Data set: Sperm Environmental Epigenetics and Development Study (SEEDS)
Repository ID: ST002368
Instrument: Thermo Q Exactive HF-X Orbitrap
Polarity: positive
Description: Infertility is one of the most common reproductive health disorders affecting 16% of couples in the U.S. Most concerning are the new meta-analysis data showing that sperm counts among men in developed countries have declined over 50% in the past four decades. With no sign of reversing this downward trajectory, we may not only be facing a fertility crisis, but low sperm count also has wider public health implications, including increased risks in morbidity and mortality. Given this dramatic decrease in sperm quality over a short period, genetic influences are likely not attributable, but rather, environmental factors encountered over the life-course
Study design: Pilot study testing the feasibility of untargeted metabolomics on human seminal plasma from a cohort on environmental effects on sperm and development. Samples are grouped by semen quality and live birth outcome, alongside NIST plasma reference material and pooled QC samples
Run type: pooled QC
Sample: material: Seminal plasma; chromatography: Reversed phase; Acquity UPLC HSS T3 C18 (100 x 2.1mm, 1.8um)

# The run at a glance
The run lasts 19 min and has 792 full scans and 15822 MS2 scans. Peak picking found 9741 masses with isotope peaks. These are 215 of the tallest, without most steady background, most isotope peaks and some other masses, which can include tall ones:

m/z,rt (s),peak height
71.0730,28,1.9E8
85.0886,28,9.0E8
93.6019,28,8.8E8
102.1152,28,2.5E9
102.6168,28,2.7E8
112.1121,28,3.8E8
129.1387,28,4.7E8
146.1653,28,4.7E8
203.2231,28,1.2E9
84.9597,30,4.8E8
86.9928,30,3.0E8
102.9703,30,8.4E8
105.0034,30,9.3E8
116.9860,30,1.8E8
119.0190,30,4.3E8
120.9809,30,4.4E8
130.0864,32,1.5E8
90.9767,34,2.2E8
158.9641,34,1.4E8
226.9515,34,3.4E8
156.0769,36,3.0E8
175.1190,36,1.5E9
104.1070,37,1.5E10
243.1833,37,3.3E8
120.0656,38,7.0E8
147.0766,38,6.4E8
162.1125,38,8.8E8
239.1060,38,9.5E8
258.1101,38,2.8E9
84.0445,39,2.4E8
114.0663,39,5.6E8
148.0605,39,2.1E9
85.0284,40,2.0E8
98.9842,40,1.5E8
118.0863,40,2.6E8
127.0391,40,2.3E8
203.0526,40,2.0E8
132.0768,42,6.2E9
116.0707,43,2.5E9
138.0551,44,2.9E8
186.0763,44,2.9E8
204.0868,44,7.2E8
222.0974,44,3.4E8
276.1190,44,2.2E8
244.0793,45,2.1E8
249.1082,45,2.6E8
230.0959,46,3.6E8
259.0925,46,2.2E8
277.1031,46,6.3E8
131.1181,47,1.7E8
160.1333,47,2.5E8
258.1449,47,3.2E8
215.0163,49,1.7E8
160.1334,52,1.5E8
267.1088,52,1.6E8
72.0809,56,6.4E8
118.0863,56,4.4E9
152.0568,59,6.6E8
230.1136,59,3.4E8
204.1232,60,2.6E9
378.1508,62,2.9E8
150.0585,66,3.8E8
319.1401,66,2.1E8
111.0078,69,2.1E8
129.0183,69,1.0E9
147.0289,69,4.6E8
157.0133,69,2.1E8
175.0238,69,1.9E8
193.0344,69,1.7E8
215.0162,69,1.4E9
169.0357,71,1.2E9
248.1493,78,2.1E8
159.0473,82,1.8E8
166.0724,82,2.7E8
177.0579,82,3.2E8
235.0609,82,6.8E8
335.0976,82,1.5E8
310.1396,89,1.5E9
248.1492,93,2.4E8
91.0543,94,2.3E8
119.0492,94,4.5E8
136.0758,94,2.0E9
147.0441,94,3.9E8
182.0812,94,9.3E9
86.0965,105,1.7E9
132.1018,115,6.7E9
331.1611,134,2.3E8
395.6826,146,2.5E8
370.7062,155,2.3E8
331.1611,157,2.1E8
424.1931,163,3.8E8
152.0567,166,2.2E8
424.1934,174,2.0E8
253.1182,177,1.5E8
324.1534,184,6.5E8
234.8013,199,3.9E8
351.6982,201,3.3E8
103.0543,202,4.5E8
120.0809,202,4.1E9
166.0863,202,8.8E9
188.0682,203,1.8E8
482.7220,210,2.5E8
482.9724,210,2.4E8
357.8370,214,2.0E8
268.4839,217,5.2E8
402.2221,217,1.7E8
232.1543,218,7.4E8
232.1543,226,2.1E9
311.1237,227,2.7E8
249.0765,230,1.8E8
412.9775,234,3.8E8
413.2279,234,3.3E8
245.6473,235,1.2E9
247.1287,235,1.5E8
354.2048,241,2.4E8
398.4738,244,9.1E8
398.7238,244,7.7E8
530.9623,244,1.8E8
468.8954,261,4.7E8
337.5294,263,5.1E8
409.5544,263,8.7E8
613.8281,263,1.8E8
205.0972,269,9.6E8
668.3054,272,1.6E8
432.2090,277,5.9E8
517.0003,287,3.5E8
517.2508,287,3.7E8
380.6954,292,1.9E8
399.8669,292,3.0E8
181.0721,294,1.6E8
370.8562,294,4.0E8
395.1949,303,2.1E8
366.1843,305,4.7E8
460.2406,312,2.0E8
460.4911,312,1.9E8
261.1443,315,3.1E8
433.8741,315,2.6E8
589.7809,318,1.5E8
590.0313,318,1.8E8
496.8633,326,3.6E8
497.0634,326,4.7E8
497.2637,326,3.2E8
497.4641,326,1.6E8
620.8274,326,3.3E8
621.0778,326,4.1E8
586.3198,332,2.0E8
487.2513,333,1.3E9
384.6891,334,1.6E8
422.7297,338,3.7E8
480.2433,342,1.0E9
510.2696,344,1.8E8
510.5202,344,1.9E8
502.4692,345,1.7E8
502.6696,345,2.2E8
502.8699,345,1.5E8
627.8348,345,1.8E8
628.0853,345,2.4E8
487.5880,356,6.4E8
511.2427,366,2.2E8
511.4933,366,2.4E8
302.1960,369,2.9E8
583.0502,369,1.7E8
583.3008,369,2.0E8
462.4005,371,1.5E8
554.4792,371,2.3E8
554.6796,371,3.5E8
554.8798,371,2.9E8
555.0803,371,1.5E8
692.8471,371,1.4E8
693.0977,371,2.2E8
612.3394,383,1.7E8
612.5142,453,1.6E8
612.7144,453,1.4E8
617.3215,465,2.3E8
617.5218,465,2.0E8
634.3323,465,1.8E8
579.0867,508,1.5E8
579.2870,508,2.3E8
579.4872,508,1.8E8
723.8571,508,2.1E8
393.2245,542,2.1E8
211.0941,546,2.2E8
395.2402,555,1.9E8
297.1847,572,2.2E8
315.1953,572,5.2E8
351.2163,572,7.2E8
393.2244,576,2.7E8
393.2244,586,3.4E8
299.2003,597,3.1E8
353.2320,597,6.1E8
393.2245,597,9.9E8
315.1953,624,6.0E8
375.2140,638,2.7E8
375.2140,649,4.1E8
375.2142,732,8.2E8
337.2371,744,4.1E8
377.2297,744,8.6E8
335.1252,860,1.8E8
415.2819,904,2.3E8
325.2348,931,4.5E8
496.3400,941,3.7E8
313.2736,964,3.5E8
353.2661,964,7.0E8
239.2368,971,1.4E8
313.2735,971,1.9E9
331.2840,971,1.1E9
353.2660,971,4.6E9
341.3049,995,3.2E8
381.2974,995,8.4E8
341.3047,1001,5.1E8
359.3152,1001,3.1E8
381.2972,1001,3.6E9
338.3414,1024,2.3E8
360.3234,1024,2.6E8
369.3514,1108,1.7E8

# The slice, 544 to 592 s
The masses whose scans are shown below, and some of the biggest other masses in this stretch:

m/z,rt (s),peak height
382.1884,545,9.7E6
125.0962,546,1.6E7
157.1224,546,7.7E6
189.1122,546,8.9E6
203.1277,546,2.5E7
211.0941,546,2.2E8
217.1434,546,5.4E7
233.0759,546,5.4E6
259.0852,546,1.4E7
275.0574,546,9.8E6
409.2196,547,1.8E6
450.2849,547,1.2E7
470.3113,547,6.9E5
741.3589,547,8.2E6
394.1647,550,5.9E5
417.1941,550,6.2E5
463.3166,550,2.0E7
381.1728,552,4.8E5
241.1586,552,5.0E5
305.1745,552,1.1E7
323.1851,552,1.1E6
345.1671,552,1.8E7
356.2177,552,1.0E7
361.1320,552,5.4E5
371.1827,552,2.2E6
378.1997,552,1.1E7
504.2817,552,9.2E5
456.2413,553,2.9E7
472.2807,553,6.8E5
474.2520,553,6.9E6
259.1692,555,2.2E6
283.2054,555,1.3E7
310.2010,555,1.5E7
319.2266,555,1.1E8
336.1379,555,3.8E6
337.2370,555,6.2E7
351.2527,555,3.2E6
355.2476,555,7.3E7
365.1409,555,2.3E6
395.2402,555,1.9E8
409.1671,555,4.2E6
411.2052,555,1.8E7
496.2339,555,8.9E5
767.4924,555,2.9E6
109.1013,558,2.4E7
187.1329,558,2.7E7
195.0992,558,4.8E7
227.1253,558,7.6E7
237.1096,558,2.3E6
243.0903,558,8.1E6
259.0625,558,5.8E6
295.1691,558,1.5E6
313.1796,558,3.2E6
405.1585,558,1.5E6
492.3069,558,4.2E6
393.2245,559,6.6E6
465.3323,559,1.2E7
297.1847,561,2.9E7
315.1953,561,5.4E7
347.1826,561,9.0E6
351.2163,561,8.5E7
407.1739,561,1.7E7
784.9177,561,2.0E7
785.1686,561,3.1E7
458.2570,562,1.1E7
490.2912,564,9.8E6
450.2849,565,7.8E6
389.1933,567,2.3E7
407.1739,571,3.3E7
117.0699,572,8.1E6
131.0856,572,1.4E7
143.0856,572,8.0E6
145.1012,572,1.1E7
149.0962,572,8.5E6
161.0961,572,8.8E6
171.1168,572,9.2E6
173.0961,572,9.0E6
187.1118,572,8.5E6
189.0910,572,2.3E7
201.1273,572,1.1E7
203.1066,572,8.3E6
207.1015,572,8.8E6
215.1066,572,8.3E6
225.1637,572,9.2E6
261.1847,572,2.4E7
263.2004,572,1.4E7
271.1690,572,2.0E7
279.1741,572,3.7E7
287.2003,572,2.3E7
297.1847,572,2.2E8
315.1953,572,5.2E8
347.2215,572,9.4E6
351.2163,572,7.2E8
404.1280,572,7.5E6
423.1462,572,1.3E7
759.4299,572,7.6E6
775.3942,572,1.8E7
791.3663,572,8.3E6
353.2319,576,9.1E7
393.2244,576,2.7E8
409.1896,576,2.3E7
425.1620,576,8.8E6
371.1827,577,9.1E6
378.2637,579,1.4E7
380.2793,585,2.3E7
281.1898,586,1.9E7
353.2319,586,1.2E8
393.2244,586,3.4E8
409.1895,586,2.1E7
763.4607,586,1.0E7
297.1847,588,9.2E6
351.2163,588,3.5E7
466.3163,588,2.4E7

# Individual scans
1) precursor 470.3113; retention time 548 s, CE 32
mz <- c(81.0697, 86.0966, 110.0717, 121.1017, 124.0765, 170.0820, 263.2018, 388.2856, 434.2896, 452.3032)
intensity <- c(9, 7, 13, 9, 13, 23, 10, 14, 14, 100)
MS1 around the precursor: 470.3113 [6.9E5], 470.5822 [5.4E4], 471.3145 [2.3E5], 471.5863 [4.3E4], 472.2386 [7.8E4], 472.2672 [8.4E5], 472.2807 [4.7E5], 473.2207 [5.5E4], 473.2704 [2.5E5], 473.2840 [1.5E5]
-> Ion C25H44NO7+, likely [M+H]+ of C25H43NO7; structure open.

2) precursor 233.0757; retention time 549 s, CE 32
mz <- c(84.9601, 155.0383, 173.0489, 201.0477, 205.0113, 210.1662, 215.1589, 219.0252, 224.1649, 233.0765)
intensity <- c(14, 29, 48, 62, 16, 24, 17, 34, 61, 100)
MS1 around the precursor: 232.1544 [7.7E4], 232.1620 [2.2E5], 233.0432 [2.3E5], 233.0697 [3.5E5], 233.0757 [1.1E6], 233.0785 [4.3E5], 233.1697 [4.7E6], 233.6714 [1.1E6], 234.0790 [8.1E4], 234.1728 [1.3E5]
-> Unassigned. The spectrum may be mixed.

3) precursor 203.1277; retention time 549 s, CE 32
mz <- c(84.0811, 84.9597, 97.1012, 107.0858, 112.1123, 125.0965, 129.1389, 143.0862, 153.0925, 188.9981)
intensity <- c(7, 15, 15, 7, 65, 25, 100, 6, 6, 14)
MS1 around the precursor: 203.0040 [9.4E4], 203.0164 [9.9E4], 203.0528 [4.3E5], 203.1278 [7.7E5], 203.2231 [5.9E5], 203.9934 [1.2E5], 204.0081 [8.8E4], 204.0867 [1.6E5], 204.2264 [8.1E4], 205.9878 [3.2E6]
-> Composition C10H19O4+; not identified further. This scan alone may not settle the call. Much of the strong signal is not assigned to this ion. The spectrum may be mixed.

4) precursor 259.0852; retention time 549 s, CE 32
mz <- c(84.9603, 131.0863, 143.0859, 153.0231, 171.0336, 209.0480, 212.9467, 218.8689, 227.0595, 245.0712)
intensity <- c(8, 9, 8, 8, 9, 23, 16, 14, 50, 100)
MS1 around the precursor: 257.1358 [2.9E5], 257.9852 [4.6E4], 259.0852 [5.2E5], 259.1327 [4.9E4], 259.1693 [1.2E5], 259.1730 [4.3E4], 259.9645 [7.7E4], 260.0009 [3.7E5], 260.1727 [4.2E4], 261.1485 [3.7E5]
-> Reads as metal adduct ion. This scan alone may not settle the call. Confidence 0.87.

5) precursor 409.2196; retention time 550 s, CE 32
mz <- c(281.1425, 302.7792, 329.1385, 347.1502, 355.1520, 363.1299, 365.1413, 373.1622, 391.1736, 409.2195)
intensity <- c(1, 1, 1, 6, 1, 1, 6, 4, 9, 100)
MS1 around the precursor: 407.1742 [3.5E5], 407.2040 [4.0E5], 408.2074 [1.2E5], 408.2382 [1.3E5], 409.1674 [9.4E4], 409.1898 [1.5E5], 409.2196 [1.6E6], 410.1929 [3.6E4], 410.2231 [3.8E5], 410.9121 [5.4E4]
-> Ion formula probably C20H34NaO7+. This ion alone may not settle the call.

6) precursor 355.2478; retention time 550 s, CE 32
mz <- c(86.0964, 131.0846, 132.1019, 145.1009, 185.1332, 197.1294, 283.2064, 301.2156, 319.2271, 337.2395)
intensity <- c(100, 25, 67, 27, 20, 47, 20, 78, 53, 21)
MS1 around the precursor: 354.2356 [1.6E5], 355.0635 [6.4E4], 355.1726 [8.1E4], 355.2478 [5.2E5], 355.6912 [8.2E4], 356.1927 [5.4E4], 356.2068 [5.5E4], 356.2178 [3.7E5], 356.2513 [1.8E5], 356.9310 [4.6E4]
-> Mass differences fit 2 H2O to 319.2271, 3 H2O to 301.2156. By mass alone: 145.1009 C11H13+, 132.1019 C6H14NO2+, 86.0964 C5H12N+. Possible markers: 86.0964 (leucine or isoleucine immonium).

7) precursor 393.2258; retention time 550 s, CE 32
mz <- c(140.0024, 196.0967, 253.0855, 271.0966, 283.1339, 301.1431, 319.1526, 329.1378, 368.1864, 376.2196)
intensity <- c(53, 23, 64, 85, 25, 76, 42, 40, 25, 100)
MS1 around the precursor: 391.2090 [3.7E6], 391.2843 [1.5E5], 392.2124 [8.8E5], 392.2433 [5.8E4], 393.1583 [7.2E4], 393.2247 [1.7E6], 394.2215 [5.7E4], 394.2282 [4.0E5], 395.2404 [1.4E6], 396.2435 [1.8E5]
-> Composition C20H34NaO6+; not identified further. This scan alone may not settle the call. Much of the strong signal is not assigned to this ion.

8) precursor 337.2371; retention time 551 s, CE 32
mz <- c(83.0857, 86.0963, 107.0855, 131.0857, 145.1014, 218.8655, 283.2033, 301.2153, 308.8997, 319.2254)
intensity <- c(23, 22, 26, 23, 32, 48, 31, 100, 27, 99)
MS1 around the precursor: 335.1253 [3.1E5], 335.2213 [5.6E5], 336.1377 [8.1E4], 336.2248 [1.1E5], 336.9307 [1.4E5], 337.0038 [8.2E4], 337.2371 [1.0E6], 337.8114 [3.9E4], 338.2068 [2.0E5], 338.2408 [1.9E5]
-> Mass differences fit 2 H2O to 301.2153. By mass alone: 145.1014 C11H13+, 131.0857 C10H11+, 107.0855 C8H11+, 86.0963 C5H12N+, 83.0857 C6H11+. Possible markers: 86.0963 (leucine or isoleucine immonium).

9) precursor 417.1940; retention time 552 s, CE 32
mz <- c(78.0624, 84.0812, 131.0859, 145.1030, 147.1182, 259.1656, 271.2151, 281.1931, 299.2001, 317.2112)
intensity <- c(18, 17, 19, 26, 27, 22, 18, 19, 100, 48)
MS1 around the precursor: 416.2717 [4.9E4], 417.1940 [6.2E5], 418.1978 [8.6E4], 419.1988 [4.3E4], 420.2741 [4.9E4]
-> By mass alone: 131.0859 C10H11+, 84.0812 C5H10N+. Possible markers: 84.0812 (lysine or pipecolate immonium).

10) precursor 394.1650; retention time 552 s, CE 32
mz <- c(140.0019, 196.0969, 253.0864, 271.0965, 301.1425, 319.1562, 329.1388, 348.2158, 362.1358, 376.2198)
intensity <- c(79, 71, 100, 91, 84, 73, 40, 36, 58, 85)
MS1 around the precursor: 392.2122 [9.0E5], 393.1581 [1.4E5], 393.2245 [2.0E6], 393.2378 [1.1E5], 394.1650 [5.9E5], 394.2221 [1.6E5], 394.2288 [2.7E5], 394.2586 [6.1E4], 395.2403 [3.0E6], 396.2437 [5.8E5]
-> Reads as calcium adduct ion (CaC14H31N4O4Cl+). Confidence 0.56.

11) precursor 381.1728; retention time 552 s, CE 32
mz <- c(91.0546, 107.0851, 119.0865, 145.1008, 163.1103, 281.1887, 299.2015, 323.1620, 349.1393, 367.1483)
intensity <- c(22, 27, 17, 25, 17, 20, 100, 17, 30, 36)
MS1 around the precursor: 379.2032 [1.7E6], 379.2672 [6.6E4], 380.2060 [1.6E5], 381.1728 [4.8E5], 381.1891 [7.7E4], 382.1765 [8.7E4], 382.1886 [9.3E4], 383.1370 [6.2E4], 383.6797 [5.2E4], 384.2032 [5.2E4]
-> Ion formula probably C20H29O5S+. Confidence 0.52.
Fragment ions:
m/z 299.2015 C20H27O2+ (loss of H2O3S)
m/z 145.1008 C11H13+
m/z 119.0865 C9H11+
m/z 107.0851 C8H11+
m/z 91.0546 C7H7+
Structure candidates for C20H28O5S [M+H]+, most likely first:
C=C1C(=O)C23CCC1CC2C12CCCC(C)(COS(=O)OC1)C2CC3O: 11%
something else: 89%

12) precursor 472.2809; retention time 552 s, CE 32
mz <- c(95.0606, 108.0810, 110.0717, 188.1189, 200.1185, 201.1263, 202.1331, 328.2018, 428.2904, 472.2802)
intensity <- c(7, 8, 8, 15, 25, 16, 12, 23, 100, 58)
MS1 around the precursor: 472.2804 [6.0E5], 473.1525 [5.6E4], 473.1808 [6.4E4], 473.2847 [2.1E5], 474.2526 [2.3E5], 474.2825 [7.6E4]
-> Ion formula probably C26H38N3O5+. This ion alone may not settle the call. Confidence 0.80.
Fragment ions:
m/z 472.2802 C26H38N3O5+ (precursor)
m/z 428.2904 C25H38N3O3+ (loss of CO2)
m/z 328.2018 C19H26N3O2+
m/z 202.1331 C12H16N3+
m/z 201.1263 C12H15N3+•
m/z 200.1185 C12H14N3+
m/z 188.1189 C11H14N3+
m/z 110.0717 C5H8N3+
m/z 108.0810 C7H10N+
m/z 95.0606 C5H7N2+

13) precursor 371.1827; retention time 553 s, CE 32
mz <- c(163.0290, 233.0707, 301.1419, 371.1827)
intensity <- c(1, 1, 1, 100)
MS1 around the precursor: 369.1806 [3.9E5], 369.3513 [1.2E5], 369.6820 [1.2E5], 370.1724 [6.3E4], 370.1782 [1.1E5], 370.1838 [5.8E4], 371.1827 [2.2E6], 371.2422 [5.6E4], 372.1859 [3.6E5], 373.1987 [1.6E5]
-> Ion formula probably C20H28NaO5+. This ion alone may not settle the call.

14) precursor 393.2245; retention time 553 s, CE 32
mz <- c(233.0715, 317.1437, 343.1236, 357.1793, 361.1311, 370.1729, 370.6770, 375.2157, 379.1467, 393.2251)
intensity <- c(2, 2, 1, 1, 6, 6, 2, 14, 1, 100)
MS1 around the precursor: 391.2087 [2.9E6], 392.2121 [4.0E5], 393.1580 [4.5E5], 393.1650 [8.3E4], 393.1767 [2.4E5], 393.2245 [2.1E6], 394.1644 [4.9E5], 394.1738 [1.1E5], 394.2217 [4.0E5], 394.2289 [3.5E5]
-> Ion formula probably C20H34NaO6+.

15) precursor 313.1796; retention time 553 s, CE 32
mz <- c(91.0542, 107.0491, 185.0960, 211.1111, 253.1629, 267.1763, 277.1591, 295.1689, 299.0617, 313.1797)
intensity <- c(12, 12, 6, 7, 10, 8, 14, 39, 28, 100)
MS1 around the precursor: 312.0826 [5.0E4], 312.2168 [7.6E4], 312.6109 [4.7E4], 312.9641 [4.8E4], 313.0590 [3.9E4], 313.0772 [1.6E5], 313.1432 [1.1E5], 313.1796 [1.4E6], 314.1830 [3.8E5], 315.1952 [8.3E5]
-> Mass differences fit H2O to 295.1689, 2 H2O to 277.1591. By mass alone: 107.0491 C7H7O+, 91.0542 C7H7+. Possible markers: 91.0542 (benzyl or tropylium).

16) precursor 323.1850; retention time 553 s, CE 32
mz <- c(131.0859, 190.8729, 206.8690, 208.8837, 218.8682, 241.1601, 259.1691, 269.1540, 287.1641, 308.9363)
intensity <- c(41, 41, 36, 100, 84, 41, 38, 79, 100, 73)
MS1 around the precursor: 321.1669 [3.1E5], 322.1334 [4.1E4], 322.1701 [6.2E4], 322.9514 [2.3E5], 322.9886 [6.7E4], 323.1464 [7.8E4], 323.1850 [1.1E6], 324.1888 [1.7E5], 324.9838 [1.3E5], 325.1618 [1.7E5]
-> Ion formula probably C18H27O5+. This ion alone may not settle the call. Much of the strong signal is not assigned to this ion.

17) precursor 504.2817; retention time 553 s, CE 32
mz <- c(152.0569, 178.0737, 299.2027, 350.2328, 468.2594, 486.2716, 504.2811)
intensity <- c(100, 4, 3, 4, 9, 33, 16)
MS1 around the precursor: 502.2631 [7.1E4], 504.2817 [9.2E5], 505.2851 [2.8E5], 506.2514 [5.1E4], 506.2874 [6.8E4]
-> Ion C25H38N5O6+, likely [M+H]+ of C25H37N5O6; structure open. Confidence 0.76. Class: Fatty Acyls.
Fragment ions:
m/z 504.2811 C25H38N5O6+ (precursor)
m/z 486.2716 C25H36N5O5+ (loss of H2O)
m/z 468.2594 C25H34N5O4+ (loss of 2 H2O)
m/z 152.0569 C5H6N5O+
Structure candidates for C25H37N5O6 [M+H]+, most likely first:
O=C(CCCCCCC1C(=O)CC(O)C1C=CC(O)CCCCCO)Nc1nc2[nH]cnc2c(=O)[nH]1 (in silico): 14%
something else: 86%

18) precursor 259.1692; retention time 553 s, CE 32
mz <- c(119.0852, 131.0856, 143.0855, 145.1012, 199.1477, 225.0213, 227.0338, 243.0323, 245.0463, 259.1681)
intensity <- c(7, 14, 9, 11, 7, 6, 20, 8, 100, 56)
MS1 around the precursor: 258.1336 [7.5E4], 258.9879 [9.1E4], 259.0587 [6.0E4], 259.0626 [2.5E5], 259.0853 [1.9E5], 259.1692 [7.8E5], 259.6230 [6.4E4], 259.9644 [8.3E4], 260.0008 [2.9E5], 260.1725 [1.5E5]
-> Comes out with scan 16, whose fragments include this mass, so it may be a piece broken off in the ion source. Without that clue: Ion formula probably C17H23O2+. Much of the strong signal is not assigned to this ion.

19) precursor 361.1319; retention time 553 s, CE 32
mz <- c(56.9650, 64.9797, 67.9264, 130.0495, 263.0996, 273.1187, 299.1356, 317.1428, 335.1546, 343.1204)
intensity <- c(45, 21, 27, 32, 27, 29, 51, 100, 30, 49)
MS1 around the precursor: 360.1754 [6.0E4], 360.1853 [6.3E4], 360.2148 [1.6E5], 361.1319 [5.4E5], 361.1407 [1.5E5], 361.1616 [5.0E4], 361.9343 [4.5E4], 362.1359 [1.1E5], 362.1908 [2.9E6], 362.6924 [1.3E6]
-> Mass differences fit H2O to 343.1204, CO2 to 317.1428. By mass alone: 130.0495 C5H8NO3+.

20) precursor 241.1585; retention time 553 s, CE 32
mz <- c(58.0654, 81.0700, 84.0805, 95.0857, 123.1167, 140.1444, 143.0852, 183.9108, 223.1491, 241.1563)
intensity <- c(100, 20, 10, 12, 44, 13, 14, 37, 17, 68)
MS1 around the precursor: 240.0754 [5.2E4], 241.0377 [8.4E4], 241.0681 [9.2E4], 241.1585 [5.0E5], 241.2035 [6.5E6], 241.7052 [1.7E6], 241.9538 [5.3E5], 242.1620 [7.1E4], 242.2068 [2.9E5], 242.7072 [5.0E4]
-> By mass alone: 143.0852 C11H11+, 123.1167 C9H15+, 95.0857 C7H11+, 81.0700 C6H9+. The spectrum may be mixed.

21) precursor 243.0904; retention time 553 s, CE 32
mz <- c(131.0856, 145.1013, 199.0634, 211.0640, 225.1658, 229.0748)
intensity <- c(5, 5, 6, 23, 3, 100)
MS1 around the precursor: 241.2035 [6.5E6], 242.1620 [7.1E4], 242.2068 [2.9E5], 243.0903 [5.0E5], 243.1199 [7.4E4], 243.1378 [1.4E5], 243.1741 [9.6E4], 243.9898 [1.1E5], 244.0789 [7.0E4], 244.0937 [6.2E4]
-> Reads as metal adduct ion. This scan alone may not settle the call. Confidence 0.87.

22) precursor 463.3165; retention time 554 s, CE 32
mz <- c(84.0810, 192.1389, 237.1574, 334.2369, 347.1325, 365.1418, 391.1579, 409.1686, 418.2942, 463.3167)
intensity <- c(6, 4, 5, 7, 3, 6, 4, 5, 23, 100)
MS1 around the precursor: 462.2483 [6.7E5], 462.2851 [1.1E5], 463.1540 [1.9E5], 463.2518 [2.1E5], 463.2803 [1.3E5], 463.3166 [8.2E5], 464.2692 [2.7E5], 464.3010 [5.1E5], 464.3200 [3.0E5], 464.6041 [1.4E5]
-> Ion formula probably C26H43N2O5+. Confidence 0.51.
Fragment ions:
m/z 463.3167 C26H43N2O5+ (precursor)
m/z 418.2942 C25H40NO4+ (loss of CH3NO)
m/z 334.2369 C20H32NO3+
m/z 192.1389 C12H18NO+
m/z 84.0810 C5H10N+

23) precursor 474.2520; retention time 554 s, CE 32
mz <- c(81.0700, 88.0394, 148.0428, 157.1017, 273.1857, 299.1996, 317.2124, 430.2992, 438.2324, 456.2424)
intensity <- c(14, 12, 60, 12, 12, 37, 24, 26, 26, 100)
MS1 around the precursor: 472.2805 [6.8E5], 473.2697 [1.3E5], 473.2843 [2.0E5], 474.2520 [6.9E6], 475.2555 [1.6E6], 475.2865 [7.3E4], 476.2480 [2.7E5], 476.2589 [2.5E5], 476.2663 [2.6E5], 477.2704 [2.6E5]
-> Ion C23H40NO7S+, likely [M+H]+ of C23H39NO7S; structure open. Confidence 0.80.
Fragment ions:
m/z 456.2424 C23H38NO6S+ (loss of H2O)
m/z 438.2324 C23H36NO5S+ (loss of 2 H2O)
m/z 317.2124 C20H29O3+
m/z 273.1857 C18H25O2+
m/z 157.1017 C12H13+
m/z 148.0428 C5H10NO2S+
m/z 88.0394 C3H6NO2+
m/z 81.0700 C6H9+

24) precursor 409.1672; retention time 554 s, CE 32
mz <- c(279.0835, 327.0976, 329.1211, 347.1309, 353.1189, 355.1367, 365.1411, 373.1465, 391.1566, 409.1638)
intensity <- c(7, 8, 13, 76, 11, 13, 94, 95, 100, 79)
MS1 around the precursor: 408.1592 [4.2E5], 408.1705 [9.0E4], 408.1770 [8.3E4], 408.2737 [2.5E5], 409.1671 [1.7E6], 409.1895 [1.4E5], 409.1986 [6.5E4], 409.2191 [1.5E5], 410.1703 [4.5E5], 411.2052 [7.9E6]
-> Mass differences fit H2O to 391.1566, 2 H2O to 373.1465, 3 H2O to 355.1367. Candidate ion formulas, none certain: C19H23F2N4O4+, score 0.41.

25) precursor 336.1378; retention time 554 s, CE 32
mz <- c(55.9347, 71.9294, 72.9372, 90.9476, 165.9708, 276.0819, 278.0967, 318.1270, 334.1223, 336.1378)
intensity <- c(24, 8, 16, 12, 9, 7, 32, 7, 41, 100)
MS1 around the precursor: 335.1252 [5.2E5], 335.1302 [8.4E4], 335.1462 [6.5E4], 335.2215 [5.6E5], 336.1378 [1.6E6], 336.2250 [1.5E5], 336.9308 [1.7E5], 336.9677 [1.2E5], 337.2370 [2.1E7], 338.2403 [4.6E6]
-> Reads as iron adduct ion (FeC17H28O3+). Confidence 0.90.

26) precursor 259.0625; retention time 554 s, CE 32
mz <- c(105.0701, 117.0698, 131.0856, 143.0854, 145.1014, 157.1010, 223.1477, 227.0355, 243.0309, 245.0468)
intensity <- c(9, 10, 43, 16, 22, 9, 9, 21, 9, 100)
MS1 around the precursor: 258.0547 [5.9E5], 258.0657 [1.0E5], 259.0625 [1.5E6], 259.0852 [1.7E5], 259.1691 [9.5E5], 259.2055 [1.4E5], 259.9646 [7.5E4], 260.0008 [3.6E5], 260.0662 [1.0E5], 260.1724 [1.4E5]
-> Mass differences fit CH4O to 227.0355. By mass alone: 143.0854 C11H11+, 131.0856 C10H11+, 117.0698 C9H9+, 105.0701 C8H9+.

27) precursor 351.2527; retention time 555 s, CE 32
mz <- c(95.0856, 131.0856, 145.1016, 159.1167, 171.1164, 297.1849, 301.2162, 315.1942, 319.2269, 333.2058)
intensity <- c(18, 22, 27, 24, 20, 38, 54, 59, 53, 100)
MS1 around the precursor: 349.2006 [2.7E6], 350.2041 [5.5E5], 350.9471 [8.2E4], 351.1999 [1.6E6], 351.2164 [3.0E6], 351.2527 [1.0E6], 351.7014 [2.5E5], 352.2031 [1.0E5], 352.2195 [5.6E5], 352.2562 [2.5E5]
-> Ion formula probably C21H35O4+. Confidence 0.77. The spectrum may be mixed.
Fragment ions:
m/z 319.2269 C20H31O3+ (loss of CH4O)
m/z 301.2162 C20H29O2+
m/z 171.1164 C13H15+
m/z 159.1167 C12H15+
m/z 145.1016 C11H13+
m/z 131.0856 C10H11+
m/z 95.0856 C7H11+

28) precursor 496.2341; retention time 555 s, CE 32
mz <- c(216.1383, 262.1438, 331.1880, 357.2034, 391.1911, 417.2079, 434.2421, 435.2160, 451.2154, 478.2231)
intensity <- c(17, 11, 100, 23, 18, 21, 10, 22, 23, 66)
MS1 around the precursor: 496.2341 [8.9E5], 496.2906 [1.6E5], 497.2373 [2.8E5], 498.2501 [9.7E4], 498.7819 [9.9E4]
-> Elutes with scan 23, and together they fit one molecule, C23H39NO7S, as [M+H]+ there and [M+Na]+ here. The ion is then C23H39NNaO7S+.
Fragment ions:
m/z 478.2231 C23H37NNaO6S+ (loss of H2O)
m/z 417.2079 C22H34NaO4S+ (loss of CH5NO3)
m/z 391.1911 C20H32NaO4S+
m/z 357.2034 C20H30NaO4+
m/z 331.1880 C18H28NaO4+
m/z 262.1438 C15H20NO3+
m/z 216.1383 C14H18NO+

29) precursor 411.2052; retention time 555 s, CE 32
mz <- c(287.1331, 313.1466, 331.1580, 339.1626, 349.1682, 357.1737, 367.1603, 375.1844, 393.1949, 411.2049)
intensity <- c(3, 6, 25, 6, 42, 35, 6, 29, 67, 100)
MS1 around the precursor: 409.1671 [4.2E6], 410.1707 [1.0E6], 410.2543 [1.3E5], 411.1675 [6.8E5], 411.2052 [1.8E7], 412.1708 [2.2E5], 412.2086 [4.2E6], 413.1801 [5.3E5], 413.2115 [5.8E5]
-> Mass differences fit H2O to 393.1949, 2 H2O to 375.1844, 3 H2O to 357.1737.

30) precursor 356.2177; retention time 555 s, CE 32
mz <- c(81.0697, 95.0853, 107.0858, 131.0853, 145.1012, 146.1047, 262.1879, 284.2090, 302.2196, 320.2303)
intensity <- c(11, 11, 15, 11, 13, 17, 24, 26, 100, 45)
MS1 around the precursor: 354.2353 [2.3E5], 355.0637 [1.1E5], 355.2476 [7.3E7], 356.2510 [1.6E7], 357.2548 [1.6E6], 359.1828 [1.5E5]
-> Composition C17H30N3O5+; not identified further. This scan alone may not settle the call. Confidence 0.95. The spectrum may be mixed.
Fragment ions:
m/z 145.1012 C11H13+
m/z 131.0853 C10H11+
m/z 107.0858 C8H11+
m/z 95.0853 C7H11+
m/z 81.0697 C6H9+

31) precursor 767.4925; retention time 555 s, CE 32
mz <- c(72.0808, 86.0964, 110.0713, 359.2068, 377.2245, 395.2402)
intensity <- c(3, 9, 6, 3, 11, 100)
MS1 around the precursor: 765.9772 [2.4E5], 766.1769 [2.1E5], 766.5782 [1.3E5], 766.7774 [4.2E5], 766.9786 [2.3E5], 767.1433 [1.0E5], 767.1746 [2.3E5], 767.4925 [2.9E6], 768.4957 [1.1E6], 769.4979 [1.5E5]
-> By mass alone: 110.0713 C5H8N3+, 86.0964 C5H12N+.

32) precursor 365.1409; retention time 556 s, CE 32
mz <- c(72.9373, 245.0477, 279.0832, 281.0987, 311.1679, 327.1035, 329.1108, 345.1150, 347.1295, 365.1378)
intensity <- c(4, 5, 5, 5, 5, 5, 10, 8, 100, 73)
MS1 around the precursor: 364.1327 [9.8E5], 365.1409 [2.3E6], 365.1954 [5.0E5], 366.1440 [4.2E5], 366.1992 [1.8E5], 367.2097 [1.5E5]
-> Reads as iron adduct ion (FeC18H29O4+). Confidence 0.67.

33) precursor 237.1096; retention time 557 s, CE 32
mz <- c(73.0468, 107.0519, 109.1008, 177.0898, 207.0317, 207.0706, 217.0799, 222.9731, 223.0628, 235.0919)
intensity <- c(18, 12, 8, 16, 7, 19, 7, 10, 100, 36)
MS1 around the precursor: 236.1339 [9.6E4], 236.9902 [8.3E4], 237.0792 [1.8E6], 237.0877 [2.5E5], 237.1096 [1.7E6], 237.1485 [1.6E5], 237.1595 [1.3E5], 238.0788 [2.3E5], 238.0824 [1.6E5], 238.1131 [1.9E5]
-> Reads as siloxane background ion. Confidence 0.95. The spectrum may be mixed.

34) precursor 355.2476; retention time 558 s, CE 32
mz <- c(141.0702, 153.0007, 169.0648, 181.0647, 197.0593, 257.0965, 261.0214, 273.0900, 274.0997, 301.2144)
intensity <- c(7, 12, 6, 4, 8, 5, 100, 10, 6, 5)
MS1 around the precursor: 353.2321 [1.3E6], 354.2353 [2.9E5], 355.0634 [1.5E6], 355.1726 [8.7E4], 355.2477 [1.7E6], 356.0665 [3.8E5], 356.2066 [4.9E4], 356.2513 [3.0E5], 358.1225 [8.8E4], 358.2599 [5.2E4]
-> Composition C20H35O5+; not identified further. This scan alone may not settle the call. Much of the strong signal is not assigned to this ion.

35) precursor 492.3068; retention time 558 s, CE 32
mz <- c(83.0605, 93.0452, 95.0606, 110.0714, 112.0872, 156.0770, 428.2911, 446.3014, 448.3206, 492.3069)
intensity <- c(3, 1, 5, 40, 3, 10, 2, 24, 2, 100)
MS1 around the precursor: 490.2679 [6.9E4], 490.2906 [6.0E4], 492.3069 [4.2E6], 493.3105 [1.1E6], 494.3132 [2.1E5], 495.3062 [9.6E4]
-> Ion C26H42N3O6+, likely [M+H]+ of C26H41N3O6; structure open. Confidence 0.81. Class: Carboxylic acids and derivatives.
Fragment ions:
m/z 492.3069 C26H42N3O6+ (precursor)
m/z 446.3014 C25H40N3O4+ (loss of CH2O2)
m/z 428.2911 C25H38N3O3+ (loss of CH2O2 + H2O)
m/z 156.0770 C6H10N3O2+
m/z 112.0872 C5H10N3+
m/z 110.0714 C5H8N3+
m/z 95.0606 C5H7N2+
m/z 83.0605 C4H7N2+
Structure candidates for C26H41N3O6 [M+H]+, most likely first:
CCCCCC(O)C=CC1C(O)CC(=O)C1CCCCCCC(=O)NC(Cc1cnc[nH]1)C(=O)O (in silico): 13%
CCCCCC(O)C=CC1C2CC(OO2)C1CCCCCCC(=O)NC(Cc1cnc[nH]1)C(=O)O (in silico): 3%
something else: 84%

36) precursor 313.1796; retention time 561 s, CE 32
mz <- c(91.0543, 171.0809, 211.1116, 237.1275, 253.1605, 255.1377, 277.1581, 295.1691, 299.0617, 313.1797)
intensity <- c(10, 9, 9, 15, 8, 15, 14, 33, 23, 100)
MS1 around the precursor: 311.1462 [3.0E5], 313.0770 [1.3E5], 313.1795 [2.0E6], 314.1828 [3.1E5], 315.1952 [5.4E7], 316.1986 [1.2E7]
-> Mass differences fit H2O to 295.1691, 2 H2O to 277.1581. By mass alone: 91.0543 C7H7+. Possible markers: 91.0543 (benzyl or tropylium).

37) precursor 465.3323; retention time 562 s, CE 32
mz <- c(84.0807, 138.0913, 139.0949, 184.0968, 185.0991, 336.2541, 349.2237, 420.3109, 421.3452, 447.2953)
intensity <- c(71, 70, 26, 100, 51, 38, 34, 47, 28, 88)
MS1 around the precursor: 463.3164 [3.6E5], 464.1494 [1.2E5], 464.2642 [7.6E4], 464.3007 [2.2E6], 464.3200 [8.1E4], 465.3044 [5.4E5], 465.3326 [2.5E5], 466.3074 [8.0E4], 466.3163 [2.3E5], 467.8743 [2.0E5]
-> Ion formula probably C26H45N2O5+. This scan alone may not settle the call. Confidence 0.86. The spectrum may be mixed.
Fragment ions:
m/z 420.3109 C25H42NO4+ (loss of CH3NO)
m/z 349.2237 C20H31NO4+•
m/z 336.2541 C20H34NO3+
m/z 184.0968 C9H14NO3+
m/z 138.0913 C8H12NO+
m/z 84.0807 C5H10N+

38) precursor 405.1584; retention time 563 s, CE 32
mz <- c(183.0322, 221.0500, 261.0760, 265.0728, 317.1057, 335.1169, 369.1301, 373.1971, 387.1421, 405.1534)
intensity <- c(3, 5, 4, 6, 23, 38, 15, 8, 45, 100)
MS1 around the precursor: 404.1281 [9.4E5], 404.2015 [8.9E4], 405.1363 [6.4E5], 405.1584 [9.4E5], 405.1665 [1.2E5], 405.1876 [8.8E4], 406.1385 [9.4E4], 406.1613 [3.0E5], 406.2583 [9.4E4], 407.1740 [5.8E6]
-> Reads as iron adduct ion (FeC14H36NO6Cl+). This scan alone may not settle the call. Confidence 0.80.

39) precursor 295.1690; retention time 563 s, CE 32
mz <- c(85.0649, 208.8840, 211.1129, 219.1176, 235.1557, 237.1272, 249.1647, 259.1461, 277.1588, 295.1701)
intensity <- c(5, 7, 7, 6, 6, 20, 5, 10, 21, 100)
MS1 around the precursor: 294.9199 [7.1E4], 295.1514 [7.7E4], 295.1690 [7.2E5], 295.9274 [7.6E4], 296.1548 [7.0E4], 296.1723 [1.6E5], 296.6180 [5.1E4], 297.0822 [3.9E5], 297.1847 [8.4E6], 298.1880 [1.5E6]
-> Ion formula probably C20H23O2+. Confidence 0.56.
Fragment ions:
m/z 295.1701 C20H23O2+ (precursor)
m/z 277.1588 C20H21O+ (loss of H2O)
m/z 249.1647 C19H21+ (loss of CH2O2)
m/z 237.1272 C17H17O+ (loss of C3H6O)
m/z 219.1176 C17H15+ (loss of C3H8O2)
m/z 85.0649 C5H9O+

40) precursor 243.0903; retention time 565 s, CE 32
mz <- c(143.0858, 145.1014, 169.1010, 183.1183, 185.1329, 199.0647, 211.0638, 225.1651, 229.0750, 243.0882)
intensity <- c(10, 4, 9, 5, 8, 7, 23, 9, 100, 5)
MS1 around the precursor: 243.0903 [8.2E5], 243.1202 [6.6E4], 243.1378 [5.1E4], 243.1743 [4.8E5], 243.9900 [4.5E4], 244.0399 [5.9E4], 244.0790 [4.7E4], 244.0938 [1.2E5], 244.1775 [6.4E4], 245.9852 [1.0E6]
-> Reads as metal adduct ion. This scan alone may not settle the call. Confidence 0.87.

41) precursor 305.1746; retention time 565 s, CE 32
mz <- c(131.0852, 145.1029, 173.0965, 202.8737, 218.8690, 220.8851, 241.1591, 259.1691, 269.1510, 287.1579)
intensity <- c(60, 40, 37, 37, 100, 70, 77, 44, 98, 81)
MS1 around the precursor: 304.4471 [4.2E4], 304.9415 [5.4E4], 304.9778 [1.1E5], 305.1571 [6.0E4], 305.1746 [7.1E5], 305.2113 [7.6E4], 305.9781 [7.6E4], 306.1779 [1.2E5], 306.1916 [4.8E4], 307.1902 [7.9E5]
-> Appears at about the same time as scan 16, and the two masses fit one molecule, C18H26O5, as [M+H]+ there and [M+H-H2O]+ here. So this ion is probably C18H25O4+.
Fragment ions:
m/z 259.1691 C17H23O2+ (loss of CH2O2)
m/z 241.1591 C17H21O+ (loss of CH2O2 + H2O)
m/z 173.0965 C12H13O+
m/z 131.0852 C10H11+

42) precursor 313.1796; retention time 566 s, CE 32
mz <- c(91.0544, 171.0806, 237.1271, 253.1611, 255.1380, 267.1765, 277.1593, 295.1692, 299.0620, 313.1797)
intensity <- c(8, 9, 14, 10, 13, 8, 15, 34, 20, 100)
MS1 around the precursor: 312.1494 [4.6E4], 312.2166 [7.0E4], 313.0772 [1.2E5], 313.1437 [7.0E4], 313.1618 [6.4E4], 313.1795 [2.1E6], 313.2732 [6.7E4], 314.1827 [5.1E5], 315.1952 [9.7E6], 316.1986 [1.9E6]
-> Mass differences fit H2O to 295.1692, 2 H2O to 277.1593. By mass alone: 91.0544 C7H7+. Possible markers: 91.0544 (benzyl or tropylium).

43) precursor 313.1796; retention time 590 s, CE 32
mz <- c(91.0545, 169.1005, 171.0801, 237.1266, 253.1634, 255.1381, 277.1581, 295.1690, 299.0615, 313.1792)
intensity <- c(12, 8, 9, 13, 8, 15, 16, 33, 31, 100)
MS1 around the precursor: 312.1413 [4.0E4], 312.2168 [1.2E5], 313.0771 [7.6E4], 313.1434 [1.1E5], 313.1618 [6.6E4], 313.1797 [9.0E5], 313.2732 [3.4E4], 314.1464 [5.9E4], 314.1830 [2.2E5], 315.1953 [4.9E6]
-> Mass differences fit H2O to 295.1690, 2 H2O to 277.1581. By mass alone: 91.0545 C7H7+. Possible markers: 91.0545 (benzyl or tropylium).

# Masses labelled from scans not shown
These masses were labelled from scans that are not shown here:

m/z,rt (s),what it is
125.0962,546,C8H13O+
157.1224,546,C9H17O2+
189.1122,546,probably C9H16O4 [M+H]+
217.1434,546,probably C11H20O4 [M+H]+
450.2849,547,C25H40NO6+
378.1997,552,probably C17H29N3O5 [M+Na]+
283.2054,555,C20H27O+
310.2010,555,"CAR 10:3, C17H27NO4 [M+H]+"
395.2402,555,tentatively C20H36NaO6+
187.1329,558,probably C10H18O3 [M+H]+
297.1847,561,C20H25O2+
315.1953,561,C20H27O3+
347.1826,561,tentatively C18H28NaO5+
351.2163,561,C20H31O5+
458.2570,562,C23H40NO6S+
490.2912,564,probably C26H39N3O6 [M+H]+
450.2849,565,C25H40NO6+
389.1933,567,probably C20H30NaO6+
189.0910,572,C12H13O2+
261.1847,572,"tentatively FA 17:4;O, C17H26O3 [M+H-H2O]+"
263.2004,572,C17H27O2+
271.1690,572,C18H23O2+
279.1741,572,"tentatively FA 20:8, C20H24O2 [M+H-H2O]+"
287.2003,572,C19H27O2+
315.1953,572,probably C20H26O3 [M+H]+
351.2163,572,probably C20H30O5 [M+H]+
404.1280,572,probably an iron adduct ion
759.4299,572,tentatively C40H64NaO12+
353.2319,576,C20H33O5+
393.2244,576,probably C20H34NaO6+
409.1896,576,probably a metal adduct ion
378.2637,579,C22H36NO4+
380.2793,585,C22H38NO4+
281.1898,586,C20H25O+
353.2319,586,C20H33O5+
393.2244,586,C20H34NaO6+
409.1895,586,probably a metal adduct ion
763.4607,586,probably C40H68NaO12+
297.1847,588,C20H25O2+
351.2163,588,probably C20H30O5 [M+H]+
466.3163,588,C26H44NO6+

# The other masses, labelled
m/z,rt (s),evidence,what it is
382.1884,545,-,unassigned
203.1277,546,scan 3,probably C10H19O4+ (the spectrum may be mixed)
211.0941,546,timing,probably [M+Na]+ of the molecule that gives 189.1122 (C9H16O4)
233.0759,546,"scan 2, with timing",probably [M+2Na-H]+ of the molecule that gives 189.1122 (C9H16O4)
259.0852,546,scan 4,probably a metal adduct ion
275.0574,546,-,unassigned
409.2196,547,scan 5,tentatively C20H34NaO7+
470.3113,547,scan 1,probably C25H43NO7 [M+H]+
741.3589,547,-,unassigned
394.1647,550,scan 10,probably a calcium adduct ion
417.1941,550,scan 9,unassigned
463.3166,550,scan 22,tentatively C26H43N2O5+
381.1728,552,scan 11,tentatively C20H29O5S+
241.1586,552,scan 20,unassigned
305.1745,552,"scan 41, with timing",probably [M+H-H2O]+ of the molecule that gives 323.1851 (tentatively C18H26O5)
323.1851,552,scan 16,"tentatively C18H27O5+ (the spectrum may be mixed), which with 345.1671, 305.1745 and 259.1692 fits [M+H]+ of C18H26O5"
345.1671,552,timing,probably [M+Na]+ of the molecule that gives 323.1851 (tentatively C18H26O5)
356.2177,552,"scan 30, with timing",probably [M+H]+ of the molecule that gives 378.1997 (C17H29N3O5)
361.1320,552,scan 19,unassigned
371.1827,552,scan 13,tentatively C20H28NaO5+
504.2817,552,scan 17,probably C25H37N5O6 [M+H]+
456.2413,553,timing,probably [M+H-H2O]+ of the molecule that gives 474.2520 (C23H39NO7S)
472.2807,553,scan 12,tentatively C26H38N3O5+
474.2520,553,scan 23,probably C23H39NO7S [M+H]+
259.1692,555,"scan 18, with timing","C17H23O2+, probably an in-source fragment of the molecule that gives 323.1851 (tentatively C18H26O5)"
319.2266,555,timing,probably [M+H-2H2O]+ of the molecule that gives 355.2476 (C20H34O5)
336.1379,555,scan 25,probably an iron adduct ion
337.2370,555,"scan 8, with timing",probably [M+H-H2O]+ of the molecule that gives 355.2476 (C20H34O5)
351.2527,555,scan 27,tentatively C21H35O4+ (the spectrum may be mixed)
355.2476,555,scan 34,"probably C20H35O5+ (the spectrum may be mixed), which with 337.2370 and 319.2266 fits [M+H]+ of C20H34O5"
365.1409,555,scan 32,probably an iron adduct ion
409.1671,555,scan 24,unassigned
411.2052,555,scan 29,unassigned
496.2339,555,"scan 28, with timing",probably [M+Na]+ of the molecule that gives 474.2520 (C23H39NO7S)
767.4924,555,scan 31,unassigned
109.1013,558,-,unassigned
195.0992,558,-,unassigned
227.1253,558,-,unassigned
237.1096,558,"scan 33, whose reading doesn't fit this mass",unassigned
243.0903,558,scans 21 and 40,probably a metal adduct ion
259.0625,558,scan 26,unassigned
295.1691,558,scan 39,tentatively C20H23O2+
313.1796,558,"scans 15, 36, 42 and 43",unassigned
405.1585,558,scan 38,probably an iron adduct ion
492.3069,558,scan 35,probably C26H41N3O6 [M+H]+
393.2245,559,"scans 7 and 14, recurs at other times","probably C20H34NaO6+ (the spectrum may be mixed) (perhaps background, or a peak's tail)"
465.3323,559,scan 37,tentatively C26H45N2O5+ (the spectrum may be mixed)
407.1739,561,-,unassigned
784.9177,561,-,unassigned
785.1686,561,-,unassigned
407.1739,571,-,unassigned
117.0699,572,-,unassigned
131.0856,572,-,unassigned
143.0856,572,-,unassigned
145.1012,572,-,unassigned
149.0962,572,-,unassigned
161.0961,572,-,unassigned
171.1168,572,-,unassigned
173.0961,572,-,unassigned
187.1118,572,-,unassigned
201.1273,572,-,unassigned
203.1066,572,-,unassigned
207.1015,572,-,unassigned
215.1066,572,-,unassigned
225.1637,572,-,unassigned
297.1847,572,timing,probably [M+H]+ of the molecule that gives 279.1741 (tentatively FA 20:8)
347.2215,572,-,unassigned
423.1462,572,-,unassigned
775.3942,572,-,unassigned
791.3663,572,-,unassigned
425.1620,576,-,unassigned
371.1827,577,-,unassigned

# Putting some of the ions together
- At 546 s, 3 masses probably come from one molecule, C9H16O4: 189.1122 [M+H]+, 211.0941 [M+Na]+ and 233.0759 [M+2Na-H]+.
- At 552 s, 2 masses probably come from one molecule, C17H29N3O5: 378.1997 [M+Na]+ and 356.2177 [M+H]+.
- At 552 s, 4 masses probably come from one molecule, C18H26O5: 323.1851 [M+H]+, 345.1671 [M+Na]+, 305.1745 [M+H-H2O]+ and 259.1692 fragment.
- At 553 s, 3 masses probably come from one molecule, C23H39NO7S: 474.2520 [M+H]+, 496.2339 [M+Na]+ and 456.2413 [M+H-H2O]+.
- At 555 s, 3 masses probably come from one molecule, C20H34O5: 355.2476 [M+H]+, 337.2370 [M+H-H2O]+ and 319.2266 [M+H-2H2O]+.
- At 572 s, 2 masses probably come from one molecule, tentatively FA 20:8 (C20H24O2): 279.1741 [M+H-H2O]+ and 297.1847 [M+H]+.